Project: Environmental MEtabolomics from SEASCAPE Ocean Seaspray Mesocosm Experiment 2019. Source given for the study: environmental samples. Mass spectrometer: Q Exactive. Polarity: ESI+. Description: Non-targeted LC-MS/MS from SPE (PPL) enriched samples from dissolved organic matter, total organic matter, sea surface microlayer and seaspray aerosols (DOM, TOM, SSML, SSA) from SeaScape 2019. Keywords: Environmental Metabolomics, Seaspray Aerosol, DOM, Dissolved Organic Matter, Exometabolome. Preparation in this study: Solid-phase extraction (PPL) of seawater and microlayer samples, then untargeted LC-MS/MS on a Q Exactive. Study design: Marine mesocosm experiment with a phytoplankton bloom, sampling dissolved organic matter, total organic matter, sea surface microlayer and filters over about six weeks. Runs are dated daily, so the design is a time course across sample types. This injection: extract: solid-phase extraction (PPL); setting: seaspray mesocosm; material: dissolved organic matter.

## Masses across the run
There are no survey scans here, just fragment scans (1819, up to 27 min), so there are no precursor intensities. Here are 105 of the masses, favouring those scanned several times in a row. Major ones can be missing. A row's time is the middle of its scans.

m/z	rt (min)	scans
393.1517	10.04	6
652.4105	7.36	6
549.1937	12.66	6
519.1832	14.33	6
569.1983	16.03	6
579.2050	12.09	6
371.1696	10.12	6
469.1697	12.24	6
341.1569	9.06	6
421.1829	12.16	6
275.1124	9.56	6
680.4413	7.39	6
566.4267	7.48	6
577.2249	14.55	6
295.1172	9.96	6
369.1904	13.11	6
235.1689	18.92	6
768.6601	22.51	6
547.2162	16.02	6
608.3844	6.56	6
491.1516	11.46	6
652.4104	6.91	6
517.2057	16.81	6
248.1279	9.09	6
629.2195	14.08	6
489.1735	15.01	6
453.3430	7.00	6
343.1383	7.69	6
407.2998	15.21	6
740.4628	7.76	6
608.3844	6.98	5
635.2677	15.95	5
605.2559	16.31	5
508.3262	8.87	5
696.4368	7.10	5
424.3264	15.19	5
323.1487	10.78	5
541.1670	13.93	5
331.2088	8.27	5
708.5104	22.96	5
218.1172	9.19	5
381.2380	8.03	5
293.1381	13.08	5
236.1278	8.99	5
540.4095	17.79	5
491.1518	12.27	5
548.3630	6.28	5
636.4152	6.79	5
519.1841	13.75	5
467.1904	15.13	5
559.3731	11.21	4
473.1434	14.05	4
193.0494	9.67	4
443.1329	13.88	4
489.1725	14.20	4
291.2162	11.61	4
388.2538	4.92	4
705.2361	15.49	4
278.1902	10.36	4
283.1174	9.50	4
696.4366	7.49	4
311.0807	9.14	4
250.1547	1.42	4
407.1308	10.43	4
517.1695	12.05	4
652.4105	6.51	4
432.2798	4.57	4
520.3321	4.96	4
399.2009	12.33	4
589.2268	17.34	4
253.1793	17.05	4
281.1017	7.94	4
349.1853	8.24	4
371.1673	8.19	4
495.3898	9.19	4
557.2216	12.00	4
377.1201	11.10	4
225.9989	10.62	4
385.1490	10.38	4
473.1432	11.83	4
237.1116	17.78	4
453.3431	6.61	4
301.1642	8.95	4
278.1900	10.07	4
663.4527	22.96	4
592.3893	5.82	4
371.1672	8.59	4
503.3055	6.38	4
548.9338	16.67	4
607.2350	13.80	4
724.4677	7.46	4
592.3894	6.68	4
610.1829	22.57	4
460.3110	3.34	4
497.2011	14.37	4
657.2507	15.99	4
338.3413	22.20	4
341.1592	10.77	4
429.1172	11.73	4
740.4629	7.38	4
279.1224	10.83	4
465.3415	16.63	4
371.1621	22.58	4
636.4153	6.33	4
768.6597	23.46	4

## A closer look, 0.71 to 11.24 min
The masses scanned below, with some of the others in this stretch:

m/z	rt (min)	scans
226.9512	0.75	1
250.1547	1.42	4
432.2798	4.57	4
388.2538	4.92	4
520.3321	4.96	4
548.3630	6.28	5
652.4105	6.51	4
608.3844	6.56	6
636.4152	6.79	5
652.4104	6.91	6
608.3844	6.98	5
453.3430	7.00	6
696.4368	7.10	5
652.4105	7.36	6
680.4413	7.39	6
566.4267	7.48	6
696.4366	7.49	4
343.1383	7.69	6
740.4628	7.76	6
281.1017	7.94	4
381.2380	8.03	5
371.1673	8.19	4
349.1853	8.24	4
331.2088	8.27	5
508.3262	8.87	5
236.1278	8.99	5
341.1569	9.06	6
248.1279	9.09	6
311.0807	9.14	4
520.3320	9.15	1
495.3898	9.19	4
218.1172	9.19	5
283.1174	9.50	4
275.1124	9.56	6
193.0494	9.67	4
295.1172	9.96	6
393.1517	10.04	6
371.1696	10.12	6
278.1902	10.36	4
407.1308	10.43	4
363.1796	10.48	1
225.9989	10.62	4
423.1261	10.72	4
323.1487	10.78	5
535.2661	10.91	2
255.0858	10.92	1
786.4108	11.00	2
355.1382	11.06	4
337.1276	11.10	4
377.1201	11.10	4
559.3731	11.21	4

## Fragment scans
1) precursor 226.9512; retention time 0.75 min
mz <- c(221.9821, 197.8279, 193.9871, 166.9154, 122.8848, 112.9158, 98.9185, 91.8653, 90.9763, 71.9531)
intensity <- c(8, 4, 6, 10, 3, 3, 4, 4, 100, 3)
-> Reads as salt cluster ion. Confidence 0.65.

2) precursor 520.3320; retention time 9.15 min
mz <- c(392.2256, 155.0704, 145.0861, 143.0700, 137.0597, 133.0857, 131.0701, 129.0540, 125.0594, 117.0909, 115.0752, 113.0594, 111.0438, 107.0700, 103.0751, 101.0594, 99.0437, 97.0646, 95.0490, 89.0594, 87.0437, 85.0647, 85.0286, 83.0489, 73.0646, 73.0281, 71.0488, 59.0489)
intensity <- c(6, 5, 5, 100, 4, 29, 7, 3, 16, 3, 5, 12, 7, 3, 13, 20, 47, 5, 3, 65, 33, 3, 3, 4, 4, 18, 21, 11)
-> Ion C22H50NO12+, likely [M+NH4]+ of C22H46O12; structure open. Confidence 0.80.
Ranked candidates for C22H46O12 [M+NH4]+:
undecaethylene glycol, OCCOCCOCCOCCOCCOCCOCCOCCOCCOCCOCCO (10%)
not listed (90%)
Peak assignments:
59.0489: C3H7O+
71.0488: C4H7O+
73.0281: C3H5O2+
73.0646: C4H9O+
83.0489: C5H7O+
87.0437: C4H7O2+
89.0594: C4H9O2+
97.0646: C6H9O+
99.0437: C5H7O2+
101.0594: C5H9O2+
103.0751: C5H11O2+
111.0438: C6H7O2+
113.0594: C6H9O2+
115.0752: C6H11O2+
125.0594: C7H9O2+
131.0701: C6H11O3+
133.0857: C6H13O3+
137.0597: C8H9O2+
143.0700: C7H11O3+
145.0861: C7H13O3+
155.0704: C8H11O3+

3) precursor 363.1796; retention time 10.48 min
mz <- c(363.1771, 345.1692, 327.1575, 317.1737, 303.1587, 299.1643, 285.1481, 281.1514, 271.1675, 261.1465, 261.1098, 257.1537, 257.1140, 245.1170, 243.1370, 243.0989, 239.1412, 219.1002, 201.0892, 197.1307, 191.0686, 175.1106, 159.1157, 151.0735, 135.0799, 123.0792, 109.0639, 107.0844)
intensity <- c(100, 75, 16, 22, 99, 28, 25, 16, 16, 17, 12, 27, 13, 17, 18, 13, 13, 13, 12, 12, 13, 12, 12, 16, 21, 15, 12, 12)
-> Neutral losses: H2O to 345.1692, CH2O2 to 317.1737, C2H4O2 to 303.1587, CH2O2 + H2O to 299.1643. Small ions: 135.0799 C9H11O+.

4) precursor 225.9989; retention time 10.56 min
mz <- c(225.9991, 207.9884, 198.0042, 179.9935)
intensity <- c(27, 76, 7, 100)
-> [M+H]+ of C9H7NO2S2, probably 2-(1,3-benzothiazol-2-ylsulfanyl)acetic acid, O=C(O)CSc1nc2ccccc2s1. Confidence 0.79. Likely class: Benzothiazoles.
Ranked candidates for C9H7NO2S2 [M+H]+:
2-(1,3-benzothiazol-2-ylsulfanyl)acetic acid, O=C(O)CSc1nc2ccccc2s1 (79%)
not listed (21%)
Peak assignments:
179.9935: C8H6NS2+ loss of CH2O2
198.0042: C8H8NOS2+ loss of CO
207.9884: C9H6NOS2+ loss of H2O
225.9991: C9H8NO2S2+ precursor

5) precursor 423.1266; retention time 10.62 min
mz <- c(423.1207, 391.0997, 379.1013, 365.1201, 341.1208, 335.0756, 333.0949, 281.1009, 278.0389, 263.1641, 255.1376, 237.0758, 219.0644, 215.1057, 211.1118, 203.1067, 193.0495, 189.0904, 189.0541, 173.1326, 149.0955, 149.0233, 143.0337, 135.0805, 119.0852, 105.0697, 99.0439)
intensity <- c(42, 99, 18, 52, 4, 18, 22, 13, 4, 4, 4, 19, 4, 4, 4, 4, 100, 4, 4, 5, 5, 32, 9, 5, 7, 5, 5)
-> Best ion formula, uncertain: C18H24NaO10+. A better scan would help confirm this. Confidence 0.83.
Ranked candidates for C18H24O10 [M+Na]+:
COC(=O)C1=C(O)C(C(=O)OC)C2(O)C(C(=O)OC)C(C)CC1C2C(=O)OC (18%)
not listed (82%)
Peak assignments:
99.0439: C5H7O2+
105.0697: C8H9+
119.0852: C9H11+
135.0805: C9H11O+
143.0337: C6H7O4+
149.0233: C8H5O3+
149.0955: C10H13O+
173.1326: C13H17+
193.0495: C10H9O4+
203.1067: C13H15O2+
237.0758: C12H13O5+
281.1009: C14H17O6+
335.0756: C16H15O8+
365.1201: C16H22NaO8+ loss of C2H2O2
391.0997: C17H20NaO9+ loss of CH4O
423.1207: C18H24NaO10+ precursor

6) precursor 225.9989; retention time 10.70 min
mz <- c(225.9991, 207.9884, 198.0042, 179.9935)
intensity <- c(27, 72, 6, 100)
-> [M+H]+ of C9H7NO2S2, probably 2-(1,3-benzothiazol-2-ylsulfanyl)acetic acid, O=C(O)CSc1nc2ccccc2s1. Confidence 0.79. Likely class: Benzothiazoles.
Ranked candidates for C9H7NO2S2 [M+H]+:
2-(1,3-benzothiazol-2-ylsulfanyl)acetic acid, O=C(O)CSc1nc2ccccc2s1 (79%)
not listed (21%)
Peak assignments:
179.9935: C8H6NS2+ loss of CH2O2
198.0042: C8H8NOS2+ loss of CO
207.9884: C9H6NOS2+ loss of H2O
225.9991: C9H8NO2S2+ precursor

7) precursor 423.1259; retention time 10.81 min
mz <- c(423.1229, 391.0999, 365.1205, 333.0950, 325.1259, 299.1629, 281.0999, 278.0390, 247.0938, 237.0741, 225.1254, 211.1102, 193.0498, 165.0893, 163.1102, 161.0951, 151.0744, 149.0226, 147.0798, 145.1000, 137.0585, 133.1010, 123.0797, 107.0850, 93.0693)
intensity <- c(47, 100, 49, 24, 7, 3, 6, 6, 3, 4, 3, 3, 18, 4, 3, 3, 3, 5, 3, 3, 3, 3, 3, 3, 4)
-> Ion C18H24NaO10+, likely [M+Na]+ of C18H24O10; structure open. Confidence 0.82.
Ranked candidates for C18H24O10 [M+Na]+:
COC(=O)C1=C(O)C(C(=O)OC)C2(O)C(C(=O)OC)C(C)CC1C2C(=O)OC (25%)
not listed (75%)
Peak assignments:
149.0226: C8H5O3+
193.0498: C10H9O4+
281.0999: C12H18NaO6+
325.1259: C14H22NaO7+ loss of C4H2O3
365.1205: C16H22NaO8+ loss of C2H2O2
391.0999: C17H20NaO9+ loss of CH4O
423.1229: C18H24NaO10+ precursor

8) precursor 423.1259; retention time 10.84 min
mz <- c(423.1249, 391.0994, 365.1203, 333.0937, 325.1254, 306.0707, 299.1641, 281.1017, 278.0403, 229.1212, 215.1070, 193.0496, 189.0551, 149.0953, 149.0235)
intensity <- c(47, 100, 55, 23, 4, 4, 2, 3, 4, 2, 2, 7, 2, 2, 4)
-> Ion C18H24NaO10+, likely [M+Na]+ of C18H24O10; structure open. Confidence 0.83.
Ranked candidates for C18H24O10 [M+Na]+:
COC(=O)C1=C(O)C(C(=O)OC)C2(O)C(C(=O)OC)C(C)CC1C2C(=O)OC (25%)
not listed (75%)
Peak assignments:
193.0496: C10H9O4+
325.1254: C14H22NaO7+ loss of C4H2O3
333.0937: C15H18NaO7+ loss of C3H6O3
365.1203: C16H22NaO8+ loss of C2H2O2
391.0994: C17H20NaO9+ loss of CH4O
423.1249: C18H24NaO10+ precursor

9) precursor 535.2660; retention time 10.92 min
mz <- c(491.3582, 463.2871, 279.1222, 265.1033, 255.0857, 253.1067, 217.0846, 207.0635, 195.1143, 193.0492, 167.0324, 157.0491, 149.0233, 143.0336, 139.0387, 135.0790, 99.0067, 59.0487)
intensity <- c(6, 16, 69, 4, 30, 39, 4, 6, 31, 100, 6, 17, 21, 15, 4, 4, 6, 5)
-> Small ions: 157.0491 C7H9O4+, 143.0336 C6H7O4+, 59.0487 C3H7O+.

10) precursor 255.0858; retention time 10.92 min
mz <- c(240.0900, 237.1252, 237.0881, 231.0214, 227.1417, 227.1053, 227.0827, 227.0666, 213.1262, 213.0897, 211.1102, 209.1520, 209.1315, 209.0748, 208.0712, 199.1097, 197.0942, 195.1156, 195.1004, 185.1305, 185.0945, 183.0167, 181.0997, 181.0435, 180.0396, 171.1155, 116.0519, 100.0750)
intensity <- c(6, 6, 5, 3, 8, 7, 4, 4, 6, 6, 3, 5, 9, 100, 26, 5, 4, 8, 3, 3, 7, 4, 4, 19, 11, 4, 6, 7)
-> Best ion formula, uncertain: C12H15O6+. This spectrum alone may not be enough to confirm it.

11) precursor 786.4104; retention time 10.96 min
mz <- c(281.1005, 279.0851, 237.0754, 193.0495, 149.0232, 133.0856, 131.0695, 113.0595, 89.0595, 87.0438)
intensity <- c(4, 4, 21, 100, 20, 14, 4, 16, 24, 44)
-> Best ion formula, uncertain: C35H64NO18+. Confidence 0.53.
Peak assignments:
87.0438: C4H7O2+
89.0595: C4H9O2+
113.0595: C6H9O2+
131.0695: C6H11O3+
133.0856: C6H13O3+
149.0232: C8H5O3+
193.0495: C10H9O4+
237.0754: C12H13O5+
279.0851: C14H15O6+

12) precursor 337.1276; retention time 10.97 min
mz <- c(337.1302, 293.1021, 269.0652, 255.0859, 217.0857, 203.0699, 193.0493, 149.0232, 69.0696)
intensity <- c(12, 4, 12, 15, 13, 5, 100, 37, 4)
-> Best ion formula, uncertain: C17H21O7+. Confidence 0.71.
Peak assignments:
149.0232: C8H5O3+
193.0493: C10H9O4+
203.0699: C12H11O3+
217.0857: C13H13O3+
255.0859: C12H15O6+ loss of C5H6O
269.0652: C12H13O7+ loss of C5H8
337.1302: C17H21O7+ precursor

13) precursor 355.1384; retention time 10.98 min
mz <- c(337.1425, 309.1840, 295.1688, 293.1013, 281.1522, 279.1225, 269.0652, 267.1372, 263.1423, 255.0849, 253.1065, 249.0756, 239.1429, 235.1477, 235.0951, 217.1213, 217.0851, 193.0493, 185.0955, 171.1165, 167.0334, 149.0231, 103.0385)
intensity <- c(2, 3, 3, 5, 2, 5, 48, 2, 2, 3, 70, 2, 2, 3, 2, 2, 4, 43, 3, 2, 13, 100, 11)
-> Ion C17H23O8+, likely [M+H]+ of C17H22O8; structure open. Confidence 0.88. Likely class: Benzene and substituted derivatives.
Peak assignments:
103.0385: C4H7O3+
149.0231: C8H5O3+
167.0334: C8H7O4+
193.0493: C10H9O4+
253.1065: C13H17O5+
269.0652: C12H13O7+ loss of C5H10O
279.1225: C15H19O5+ loss of C2H4O3
293.1013: C15H17O6+ loss of C2H6O2

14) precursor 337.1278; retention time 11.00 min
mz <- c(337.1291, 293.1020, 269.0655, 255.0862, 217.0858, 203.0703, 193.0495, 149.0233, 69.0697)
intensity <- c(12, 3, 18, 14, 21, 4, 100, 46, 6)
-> Appears at about the same time as scan 13, and the two masses fit one molecule, C17H22O8, as [M+H]+ there and [M+H-H2O]+ here. The ion is then C17H21O7+.
Peak assignments:
69.0697: C5H9+
149.0233: C8H5O3+
193.0495: C10H9O4+
203.0703: C12H11O3+
217.0858: C13H13O3+
255.0862: C12H15O6+ loss of C5H6O
269.0655: C12H13O7+ loss of C5H8
337.1291: C17H21O7+ precursor

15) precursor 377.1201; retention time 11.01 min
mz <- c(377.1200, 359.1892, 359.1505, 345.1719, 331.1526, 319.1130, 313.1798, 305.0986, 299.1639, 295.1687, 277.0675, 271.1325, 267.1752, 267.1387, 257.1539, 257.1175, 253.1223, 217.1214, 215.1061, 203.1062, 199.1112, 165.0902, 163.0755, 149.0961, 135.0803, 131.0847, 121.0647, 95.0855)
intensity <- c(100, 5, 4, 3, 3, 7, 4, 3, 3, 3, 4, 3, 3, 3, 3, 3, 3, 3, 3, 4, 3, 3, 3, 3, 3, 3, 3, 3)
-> Elutes with scan 13, and the two masses fit one molecule, C17H22O8, as [M+H]+ there and [M+Na]+ here. That would make the ion C17H22NaO8+.
Peak assignments:
95.0855: C7H11+
121.0647: C8H9O+
131.0847: C10H11+
135.0803: C9H11O+
149.0961: C10H13O+
163.0755: C10H11O2+
165.0902: C10H13O2+
199.1112: C14H15O+
203.1062: C13H15O2+
215.1061: C14H15O2+
217.1214: C14H17O2+
257.1175: C16H17O3+
277.0675: C12H14NaO6+
305.0986: C14H18NaO6+ loss of C3H4O2
377.1200: C17H22NaO8+ precursor

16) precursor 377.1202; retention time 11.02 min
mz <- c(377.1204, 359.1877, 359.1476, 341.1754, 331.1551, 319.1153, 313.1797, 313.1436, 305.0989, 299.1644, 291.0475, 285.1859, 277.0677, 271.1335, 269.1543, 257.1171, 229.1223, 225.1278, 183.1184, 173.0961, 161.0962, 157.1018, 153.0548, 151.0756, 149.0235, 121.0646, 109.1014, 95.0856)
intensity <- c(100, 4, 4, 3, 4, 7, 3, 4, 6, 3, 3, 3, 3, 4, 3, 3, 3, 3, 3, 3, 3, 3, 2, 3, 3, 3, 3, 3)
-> Appears at about the same time as scan 13, and the two masses fit one molecule, C17H22O8, as [M+H]+ there and [M+Na]+ here. So this ion is probably C17H22NaO8+.
Peak assignments:
95.0856: C7H11+
109.1014: C8H13+
121.0646: C8H9O+
149.0235: C8H5O3+
151.0756: C9H11O2+
153.0548: C8H9O3+
157.1018: C12H13+
161.0962: C11H13O+
173.0961: C12H13O+
225.1278: C16H17O+
229.1223: C15H17O2+
257.1171: C16H17O3+
277.0677: C12H14NaO6+
291.0475: C12H12NaO7+ loss of C5H10O
305.0989: C14H18NaO6+ loss of C3H4O2
319.1153: C15H20NaO6+ loss of C2H2O2
377.1204: C17H22NaO8+ precursor

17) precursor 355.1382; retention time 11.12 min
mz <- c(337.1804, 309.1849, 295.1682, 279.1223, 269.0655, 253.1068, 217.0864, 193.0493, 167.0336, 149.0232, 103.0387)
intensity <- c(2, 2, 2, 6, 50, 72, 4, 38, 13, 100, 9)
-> Ion C17H23O8+, likely [M+H]+ of C17H22O8; structure open. Confidence 0.89.
Peak assignments:
103.0387: C4H7O3+
149.0232: C8H5O3+
167.0336: C8H7O4+
193.0493: C10H9O4+
253.1068: C13H17O5+
269.0655: C12H13O7+ loss of C5H10O
279.1223: C15H19O5+ loss of C2H4O3

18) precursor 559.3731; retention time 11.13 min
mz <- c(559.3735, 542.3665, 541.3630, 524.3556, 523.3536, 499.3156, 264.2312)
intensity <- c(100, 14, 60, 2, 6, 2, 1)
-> Best ion formula, uncertain: C32H51N2O6+. Confidence 0.57.
Ranked candidates for C32H50N2O6 [M+H]+:
CC1CC(C)CC(C)C(O)C(C#N)=CC=CCC(C2CCCC2C(=O)N2CCOCC2)OC(=O)CC(O)C(C)C1 (12%)
CC1(C)CC(C(CC(=O)O)NC(=O)CON=C2C=C3CCC4C(CCC5(C)C4CCC5(C)O)C3(C)CC2)CCO1 (4%)
not listed (84%)
Peak assignments:
541.3630: C32H49N2O5+ loss of H2O
559.3735: C32H51N2O6+ precursor

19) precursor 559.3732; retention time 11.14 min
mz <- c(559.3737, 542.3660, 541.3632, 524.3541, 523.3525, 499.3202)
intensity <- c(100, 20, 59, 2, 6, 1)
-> Best ion formula, uncertain: C32H51N2O6+. Confidence 0.57.
Ranked candidates for C32H50N2O6 [M+H]+:
CC1CC(C)CC(C)C(O)C(C#N)=CC=CCC(C2CCCC2C(=O)N2CCOCC2)OC(=O)CC(O)C(C)C1 (12%)
CC1(C)CC(C(CC(=O)O)NC(=O)CON=C2C=C3CCC4C(CCC5(C)C4CCC5(C)O)C3(C)CC2)CCO1 (4%)
not listed (84%)
Peak assignments:
523.3525: C32H47N2O4+ loss of 2 H2O
541.3632: C32H49N2O5+ loss of H2O
559.3737: C32H51N2O6+ precursor

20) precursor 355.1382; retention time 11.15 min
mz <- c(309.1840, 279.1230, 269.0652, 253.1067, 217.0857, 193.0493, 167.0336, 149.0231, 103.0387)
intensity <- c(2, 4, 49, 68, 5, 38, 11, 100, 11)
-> Ion C17H23O8+, likely [M+H]+ of C17H22O8; structure open. Confidence 0.89. Likely class: Benzene and substituted derivatives.
Peak assignments:
103.0387: C4H7O3+
149.0231: C8H5O3+
167.0336: C8H7O4+
193.0493: C10H9O4+
217.0857: C13H13O3+
253.1067: C13H17O5+
269.0652: C12H13O7+ loss of C5H10O
279.1230: C15H19O5+ loss of C2H4O3

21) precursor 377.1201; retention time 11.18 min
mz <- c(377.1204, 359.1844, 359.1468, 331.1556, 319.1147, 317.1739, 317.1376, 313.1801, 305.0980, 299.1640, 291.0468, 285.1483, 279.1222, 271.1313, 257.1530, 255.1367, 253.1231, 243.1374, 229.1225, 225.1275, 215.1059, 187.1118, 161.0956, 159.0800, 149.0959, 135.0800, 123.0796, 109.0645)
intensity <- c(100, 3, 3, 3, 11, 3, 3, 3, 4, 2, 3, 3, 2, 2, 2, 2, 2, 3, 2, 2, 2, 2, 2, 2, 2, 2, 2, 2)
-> This mass peaks at the same time as that of scan 13, and together they fit one molecule, C17H22O8, as [M+H]+ there and [M+Na]+ here. That would make the ion C17H22NaO8+.
Ranked candidates for C17H22O8 [M+Na]+:
Fusarenon X, CC(=O)OC1C(O)C2OC3C=C(C)C(=O)C(O)C3(CO)C1(C)C21CO1 (14%)
not listed (86%)
Peak assignments:
109.0645: C7H9O+
123.0796: C8H11O+
135.0800: C9H11O+
149.0959: C10H13O+
159.0800: C11H11O+
161.0956: C11H13O+
187.1118: C13H15O+
215.1059: C14H15O2+
225.1275: C16H17O+
229.1225: C15H17O2+
279.1222: C15H19O5+ loss of C2H3NaO3
291.0468: C12H12NaO7+ loss of C5H10O
305.0980: C14H18NaO6+ loss of C3H4O2
319.1147: C15H20NaO6+ loss of C2H2O2
377.1204: C17H22NaO8+ precursor

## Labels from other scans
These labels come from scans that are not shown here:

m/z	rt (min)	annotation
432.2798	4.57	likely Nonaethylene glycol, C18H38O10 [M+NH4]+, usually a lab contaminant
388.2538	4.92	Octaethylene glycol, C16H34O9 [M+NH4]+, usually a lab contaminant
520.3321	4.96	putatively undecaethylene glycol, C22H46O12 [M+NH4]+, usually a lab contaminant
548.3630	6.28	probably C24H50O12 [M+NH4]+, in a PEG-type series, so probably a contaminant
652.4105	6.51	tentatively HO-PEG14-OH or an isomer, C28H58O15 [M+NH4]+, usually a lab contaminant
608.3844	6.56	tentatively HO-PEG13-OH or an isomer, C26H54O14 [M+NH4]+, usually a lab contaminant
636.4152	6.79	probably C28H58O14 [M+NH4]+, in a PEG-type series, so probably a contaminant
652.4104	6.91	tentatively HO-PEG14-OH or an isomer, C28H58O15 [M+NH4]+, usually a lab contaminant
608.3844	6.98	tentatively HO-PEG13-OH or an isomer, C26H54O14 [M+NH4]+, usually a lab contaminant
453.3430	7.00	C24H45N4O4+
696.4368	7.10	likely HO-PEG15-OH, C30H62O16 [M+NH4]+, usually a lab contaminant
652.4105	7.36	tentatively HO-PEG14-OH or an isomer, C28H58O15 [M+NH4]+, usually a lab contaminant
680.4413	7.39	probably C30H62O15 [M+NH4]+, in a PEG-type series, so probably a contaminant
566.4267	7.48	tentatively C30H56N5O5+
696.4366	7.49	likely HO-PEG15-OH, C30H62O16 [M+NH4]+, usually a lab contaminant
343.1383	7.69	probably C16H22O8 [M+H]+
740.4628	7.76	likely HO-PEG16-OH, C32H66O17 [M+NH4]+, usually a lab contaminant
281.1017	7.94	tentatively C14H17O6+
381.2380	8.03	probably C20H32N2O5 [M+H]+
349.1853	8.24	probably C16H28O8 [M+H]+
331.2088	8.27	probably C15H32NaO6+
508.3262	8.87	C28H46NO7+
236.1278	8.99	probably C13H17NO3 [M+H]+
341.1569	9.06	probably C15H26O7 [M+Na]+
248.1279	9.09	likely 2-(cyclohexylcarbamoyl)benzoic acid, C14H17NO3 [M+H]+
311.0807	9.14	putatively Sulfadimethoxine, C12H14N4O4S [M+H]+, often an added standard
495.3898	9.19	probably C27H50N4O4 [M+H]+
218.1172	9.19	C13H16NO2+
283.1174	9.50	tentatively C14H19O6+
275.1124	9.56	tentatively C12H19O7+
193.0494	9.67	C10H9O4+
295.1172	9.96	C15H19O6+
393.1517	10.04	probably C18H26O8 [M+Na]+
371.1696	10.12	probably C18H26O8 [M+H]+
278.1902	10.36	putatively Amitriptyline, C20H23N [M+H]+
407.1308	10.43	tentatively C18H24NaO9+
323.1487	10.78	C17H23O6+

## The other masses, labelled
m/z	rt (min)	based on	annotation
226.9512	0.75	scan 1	probably a salt cluster ion
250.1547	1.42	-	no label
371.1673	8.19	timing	probably [M+Na]+ of the molecule that gives 349.1853 (C16H28O8)
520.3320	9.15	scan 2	probably C22H46O12 [M+NH4]+
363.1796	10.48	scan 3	no label
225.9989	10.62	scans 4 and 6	likely 2-(1,3-benzothiazol-2-ylsulfanyl)acetic acid, C9H7NO2S2 [M+H]+, usually a lab contaminant
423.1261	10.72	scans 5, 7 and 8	probably C18H24O10 [M+Na]+
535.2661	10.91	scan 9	no label
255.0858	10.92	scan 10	tentatively C12H15O6+
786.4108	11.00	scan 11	tentatively C35H64NO18+
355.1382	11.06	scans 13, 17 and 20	probably C17H22O8 [M+H]+
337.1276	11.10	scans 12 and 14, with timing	probably [M+H-H2O]+ of the molecule that gives 355.1382 (C17H22O8)
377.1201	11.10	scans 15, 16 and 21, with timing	probably [M+Na]+ of the molecule that gives 355.1382 (C17H22O8)
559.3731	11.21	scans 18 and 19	tentatively C32H51N2O6+

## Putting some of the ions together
- At 8.24 min, 2 masses probably come from one molecule, C16H28O8: 349.1853 [M+H]+ and 371.1673 [M+Na]+.
- At 11.06 min, 3 masses probably come from one molecule, C17H22O8: 355.1382 [M+H]+, 377.1201 [M+Na]+ and 337.1276 [M+H-H2O]+.